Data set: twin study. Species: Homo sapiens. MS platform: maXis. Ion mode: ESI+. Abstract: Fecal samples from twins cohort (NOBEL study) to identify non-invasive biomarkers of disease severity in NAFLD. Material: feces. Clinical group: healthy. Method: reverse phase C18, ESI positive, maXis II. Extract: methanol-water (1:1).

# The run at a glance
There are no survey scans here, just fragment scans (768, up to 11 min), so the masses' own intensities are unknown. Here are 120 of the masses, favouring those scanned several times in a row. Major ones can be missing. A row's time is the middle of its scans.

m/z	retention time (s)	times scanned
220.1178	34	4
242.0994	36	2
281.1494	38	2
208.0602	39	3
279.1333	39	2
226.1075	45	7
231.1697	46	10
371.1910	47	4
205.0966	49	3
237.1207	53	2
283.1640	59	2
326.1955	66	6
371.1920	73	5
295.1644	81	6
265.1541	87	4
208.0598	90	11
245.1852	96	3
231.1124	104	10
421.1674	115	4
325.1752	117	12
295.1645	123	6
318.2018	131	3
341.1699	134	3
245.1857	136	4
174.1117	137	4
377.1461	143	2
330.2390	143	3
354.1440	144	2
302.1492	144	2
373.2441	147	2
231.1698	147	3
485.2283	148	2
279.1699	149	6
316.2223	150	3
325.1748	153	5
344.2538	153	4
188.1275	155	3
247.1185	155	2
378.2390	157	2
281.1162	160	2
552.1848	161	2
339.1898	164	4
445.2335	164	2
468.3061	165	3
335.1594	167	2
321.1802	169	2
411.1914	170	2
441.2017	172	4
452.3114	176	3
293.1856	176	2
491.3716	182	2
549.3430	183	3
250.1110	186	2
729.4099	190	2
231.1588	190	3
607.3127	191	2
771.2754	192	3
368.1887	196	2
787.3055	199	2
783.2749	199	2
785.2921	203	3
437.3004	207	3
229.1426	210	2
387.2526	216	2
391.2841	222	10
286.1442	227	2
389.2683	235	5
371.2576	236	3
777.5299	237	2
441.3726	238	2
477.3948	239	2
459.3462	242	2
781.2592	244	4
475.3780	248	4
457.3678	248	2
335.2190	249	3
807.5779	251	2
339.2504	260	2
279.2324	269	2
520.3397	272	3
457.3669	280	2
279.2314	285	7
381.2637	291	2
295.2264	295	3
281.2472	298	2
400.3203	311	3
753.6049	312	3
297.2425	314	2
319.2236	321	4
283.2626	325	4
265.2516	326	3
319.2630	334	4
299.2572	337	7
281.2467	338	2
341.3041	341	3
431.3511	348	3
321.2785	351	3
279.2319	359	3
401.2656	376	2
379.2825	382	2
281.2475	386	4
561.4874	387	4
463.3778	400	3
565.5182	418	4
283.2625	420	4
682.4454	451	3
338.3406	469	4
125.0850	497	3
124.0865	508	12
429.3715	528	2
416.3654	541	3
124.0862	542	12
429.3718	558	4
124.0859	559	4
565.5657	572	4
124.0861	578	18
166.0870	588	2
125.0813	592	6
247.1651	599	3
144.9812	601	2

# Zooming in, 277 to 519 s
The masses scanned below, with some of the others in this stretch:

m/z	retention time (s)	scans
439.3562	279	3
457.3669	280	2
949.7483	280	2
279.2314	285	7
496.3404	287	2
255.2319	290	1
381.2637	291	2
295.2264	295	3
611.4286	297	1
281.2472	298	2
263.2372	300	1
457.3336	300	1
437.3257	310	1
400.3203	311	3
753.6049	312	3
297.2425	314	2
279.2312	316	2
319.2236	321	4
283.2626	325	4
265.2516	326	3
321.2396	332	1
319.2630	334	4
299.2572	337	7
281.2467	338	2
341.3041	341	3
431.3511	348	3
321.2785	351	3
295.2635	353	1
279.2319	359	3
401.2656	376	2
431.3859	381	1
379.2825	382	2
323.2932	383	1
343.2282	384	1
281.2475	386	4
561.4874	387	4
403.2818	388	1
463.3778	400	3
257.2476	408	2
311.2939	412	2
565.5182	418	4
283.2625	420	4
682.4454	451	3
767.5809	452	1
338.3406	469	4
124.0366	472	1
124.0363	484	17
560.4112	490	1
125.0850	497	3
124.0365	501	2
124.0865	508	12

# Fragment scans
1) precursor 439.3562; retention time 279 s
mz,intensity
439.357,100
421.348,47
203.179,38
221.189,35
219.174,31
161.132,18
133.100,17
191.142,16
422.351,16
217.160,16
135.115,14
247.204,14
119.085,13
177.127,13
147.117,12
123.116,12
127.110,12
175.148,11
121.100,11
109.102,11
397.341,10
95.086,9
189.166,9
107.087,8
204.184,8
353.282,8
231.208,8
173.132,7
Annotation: The ion is C30H47O2+.

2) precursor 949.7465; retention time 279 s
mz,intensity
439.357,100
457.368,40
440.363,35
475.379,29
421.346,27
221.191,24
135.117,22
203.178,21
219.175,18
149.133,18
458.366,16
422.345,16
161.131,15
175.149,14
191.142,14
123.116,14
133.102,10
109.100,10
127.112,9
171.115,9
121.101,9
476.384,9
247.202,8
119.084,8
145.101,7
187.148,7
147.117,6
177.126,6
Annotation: Ion formula probably C60H101O8+.

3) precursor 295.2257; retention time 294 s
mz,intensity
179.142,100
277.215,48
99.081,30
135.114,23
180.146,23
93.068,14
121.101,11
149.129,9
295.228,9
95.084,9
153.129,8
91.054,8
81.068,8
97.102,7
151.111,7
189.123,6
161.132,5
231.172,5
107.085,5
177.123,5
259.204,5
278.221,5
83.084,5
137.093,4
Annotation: Level 3: C18H30O3 | [M+H]+ | FA 18:3;O or isomer. Only the carbons, unsaturation and extra oxygens of the chain are known. Class: fatty acid.

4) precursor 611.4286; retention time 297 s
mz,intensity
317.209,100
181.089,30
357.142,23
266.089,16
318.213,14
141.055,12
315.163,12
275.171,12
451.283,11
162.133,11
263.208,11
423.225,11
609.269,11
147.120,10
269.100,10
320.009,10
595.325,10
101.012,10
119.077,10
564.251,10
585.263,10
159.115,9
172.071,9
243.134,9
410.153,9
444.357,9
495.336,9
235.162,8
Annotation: Comes out with scan 3, and together they fit one molecule, C18H30O3, as [M+H]+ there and [2M+Na]+ here. So this ion is probably C36H60NaO6+.

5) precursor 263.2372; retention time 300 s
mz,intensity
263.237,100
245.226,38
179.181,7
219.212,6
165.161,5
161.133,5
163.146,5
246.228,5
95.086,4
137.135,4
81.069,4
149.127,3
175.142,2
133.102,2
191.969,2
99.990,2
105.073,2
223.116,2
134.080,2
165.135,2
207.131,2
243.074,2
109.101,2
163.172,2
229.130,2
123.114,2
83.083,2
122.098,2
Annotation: The ion is C18H31O+.

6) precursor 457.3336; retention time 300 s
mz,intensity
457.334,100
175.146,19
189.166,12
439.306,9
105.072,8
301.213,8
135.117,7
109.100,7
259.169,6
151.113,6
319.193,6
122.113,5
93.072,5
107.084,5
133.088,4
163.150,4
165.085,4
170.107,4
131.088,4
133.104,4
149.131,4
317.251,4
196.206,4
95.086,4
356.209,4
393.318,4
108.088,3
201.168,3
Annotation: Precursor loses CH2O2 + H2O to 393.318. Fragments with one fitting formula: 135.117 C10H15+, 95.086 C7H11+.

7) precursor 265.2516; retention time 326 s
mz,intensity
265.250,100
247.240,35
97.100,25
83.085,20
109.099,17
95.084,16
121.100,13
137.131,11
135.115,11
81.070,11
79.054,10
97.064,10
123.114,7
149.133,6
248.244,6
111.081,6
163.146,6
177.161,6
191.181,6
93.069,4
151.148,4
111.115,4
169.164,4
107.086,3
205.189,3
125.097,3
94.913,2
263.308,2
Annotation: The ion is C18H33O+. Class: Fatty Acyls.

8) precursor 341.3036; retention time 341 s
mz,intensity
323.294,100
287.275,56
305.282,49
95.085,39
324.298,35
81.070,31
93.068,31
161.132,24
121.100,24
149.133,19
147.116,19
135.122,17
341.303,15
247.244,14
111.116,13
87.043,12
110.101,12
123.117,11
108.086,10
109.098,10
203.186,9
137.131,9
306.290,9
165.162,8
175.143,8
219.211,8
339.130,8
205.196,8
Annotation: Likely formula C21H40O3 ([M+H]+, ion C21H41O3+).
Possible structures for C21H40O3 [M+H]+ (probability): henicosa-12,15-diene-1,2,4-triol, CCCCCC=CCC=CCCCCCCCC(O)CC(O)CO, p=27% | henicosa-12,15-diene-1,2,3-triol, CCCCCC=CCC=CCCCCCCCCC(O)C(O)CO, p=5% | other, p=68%

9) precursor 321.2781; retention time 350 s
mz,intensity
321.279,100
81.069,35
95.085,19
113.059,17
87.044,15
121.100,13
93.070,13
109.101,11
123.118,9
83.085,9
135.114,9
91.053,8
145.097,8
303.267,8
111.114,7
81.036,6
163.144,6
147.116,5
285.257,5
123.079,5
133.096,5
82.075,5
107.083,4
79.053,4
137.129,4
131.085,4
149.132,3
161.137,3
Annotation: The ion is C21H37O2+.

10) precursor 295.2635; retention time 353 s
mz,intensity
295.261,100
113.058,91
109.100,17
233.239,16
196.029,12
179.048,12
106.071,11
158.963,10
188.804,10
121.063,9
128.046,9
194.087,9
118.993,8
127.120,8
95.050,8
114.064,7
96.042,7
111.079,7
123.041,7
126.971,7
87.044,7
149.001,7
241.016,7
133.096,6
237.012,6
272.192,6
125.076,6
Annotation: Ion formula probably C19H35O2+. Some main peaks are unassigned, so the spectrum may be mixed.

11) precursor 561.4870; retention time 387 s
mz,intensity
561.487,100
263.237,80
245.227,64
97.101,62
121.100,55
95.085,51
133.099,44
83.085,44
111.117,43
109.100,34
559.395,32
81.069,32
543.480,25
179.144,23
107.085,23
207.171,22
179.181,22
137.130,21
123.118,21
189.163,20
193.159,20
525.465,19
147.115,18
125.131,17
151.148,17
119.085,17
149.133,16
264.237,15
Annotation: The ion is C36H65O4+. Class: Fatty Acyls.

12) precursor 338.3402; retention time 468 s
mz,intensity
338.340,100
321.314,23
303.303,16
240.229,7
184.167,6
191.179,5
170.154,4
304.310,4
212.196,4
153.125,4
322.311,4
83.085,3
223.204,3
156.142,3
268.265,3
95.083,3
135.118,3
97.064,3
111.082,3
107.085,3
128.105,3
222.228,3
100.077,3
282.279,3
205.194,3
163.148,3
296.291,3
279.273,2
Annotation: Likely the lipid FA 22:1 amide (C22H43NO, [M+H]+).

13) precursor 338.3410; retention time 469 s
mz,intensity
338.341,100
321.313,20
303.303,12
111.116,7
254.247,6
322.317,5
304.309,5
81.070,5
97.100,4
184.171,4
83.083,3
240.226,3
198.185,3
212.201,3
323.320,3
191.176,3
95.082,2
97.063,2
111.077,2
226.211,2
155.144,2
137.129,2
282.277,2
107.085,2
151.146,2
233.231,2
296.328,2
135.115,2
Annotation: A weak lead: FA 22:1 amide, C22H43NO, [M+H]+.

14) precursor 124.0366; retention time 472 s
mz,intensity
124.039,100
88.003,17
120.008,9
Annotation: Ion formula probably C4H7NNaO2+. A better scan would help confirm this.

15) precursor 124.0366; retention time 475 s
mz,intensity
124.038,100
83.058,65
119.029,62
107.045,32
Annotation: Ion formula probably C4H7NNaO2+. A better scan would help confirm this.

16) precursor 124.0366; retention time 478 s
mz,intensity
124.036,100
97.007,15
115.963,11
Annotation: Ion formula probably C4H7NNaO2+. A better scan would help confirm this.

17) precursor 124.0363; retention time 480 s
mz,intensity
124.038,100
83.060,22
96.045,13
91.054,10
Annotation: Ion formula probably C4H7NNaO2+. A better scan would help confirm this.

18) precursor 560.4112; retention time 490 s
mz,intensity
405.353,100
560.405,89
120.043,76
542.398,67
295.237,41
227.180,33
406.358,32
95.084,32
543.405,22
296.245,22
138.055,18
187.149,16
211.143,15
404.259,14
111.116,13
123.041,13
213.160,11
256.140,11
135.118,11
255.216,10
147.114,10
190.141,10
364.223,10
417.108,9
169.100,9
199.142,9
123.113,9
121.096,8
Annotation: Precursor loses H2O to 542.398. Fragments with one fitting formula: 169.100 C13H13+, 138.055 C7H8NO2+, 121.096 C4H13N2O2+, 111.116 C8H15+.

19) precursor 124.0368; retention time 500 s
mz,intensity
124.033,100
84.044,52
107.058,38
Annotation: Ion formula probably C4H7NNaO2+.

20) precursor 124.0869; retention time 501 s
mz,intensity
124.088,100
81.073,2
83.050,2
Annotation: Ion formula probably C6H10N3+. A better scan would help confirm this.

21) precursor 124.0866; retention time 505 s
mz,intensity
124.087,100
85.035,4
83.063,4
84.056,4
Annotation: The ion is C6H10N3+.

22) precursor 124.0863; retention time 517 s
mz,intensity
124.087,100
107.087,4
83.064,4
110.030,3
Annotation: Ion formula probably C6H10N3+.

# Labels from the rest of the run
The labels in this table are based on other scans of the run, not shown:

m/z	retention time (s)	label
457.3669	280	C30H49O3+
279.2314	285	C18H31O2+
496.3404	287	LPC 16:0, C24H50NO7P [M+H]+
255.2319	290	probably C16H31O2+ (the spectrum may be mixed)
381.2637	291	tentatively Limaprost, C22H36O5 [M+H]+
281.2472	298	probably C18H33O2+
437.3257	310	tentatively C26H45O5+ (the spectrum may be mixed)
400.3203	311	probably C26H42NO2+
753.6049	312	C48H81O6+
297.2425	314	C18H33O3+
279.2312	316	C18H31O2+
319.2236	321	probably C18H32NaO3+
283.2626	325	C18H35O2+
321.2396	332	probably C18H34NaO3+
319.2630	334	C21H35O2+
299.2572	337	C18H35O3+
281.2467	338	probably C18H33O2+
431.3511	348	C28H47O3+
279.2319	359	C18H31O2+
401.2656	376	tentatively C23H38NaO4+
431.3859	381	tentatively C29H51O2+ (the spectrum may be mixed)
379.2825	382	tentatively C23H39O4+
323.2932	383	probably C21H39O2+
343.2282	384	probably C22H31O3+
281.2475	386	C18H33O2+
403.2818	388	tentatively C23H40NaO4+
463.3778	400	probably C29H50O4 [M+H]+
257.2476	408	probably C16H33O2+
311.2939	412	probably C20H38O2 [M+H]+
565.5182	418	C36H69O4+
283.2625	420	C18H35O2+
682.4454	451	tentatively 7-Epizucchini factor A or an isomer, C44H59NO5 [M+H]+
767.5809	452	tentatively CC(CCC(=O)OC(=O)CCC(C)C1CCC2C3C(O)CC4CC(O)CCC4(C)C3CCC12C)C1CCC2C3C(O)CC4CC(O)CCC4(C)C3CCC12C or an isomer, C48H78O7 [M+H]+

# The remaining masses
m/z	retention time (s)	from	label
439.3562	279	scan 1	C30H47O2+
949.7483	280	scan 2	tentatively C60H101O8+
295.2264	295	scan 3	tentatively FA 18:3;O or an isomer, C18H30O3 [M+H]+
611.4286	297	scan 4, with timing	probably [2M+Na]+ of the molecule that gives 295.2264 (tentatively FA 18:3;O or an isomer)
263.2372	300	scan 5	C18H31O+
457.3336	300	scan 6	unlabelled
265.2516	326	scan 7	C18H33O+
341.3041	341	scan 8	probably C21H40O3 [M+H]+
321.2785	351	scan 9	C21H37O2+
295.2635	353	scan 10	tentatively C19H35O2+ (the spectrum may be mixed)
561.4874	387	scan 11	C36H65O4+
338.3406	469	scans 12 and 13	likely FA 22:1 amide, C22H43NO [M+H]+, usually a lab contaminant
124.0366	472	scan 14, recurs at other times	tentatively C4H7NNaO2+ (perhaps background, or a peak's tail)
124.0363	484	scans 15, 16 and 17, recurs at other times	tentatively C4H7NNaO2+ (perhaps background, or a peak's tail)
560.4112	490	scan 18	unlabelled
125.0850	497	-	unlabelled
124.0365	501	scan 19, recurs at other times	tentatively C4H7NNaO2+ (perhaps background, or a peak's tail)
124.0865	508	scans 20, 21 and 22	tentatively C6H10N3+

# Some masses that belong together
- At 295 s, 2 masses probably come from one molecule, tentatively FA 18:3;O or an isomer (C18H30O3): 295.2264 [M+H]+ and 611.4286 [2M+Na]+.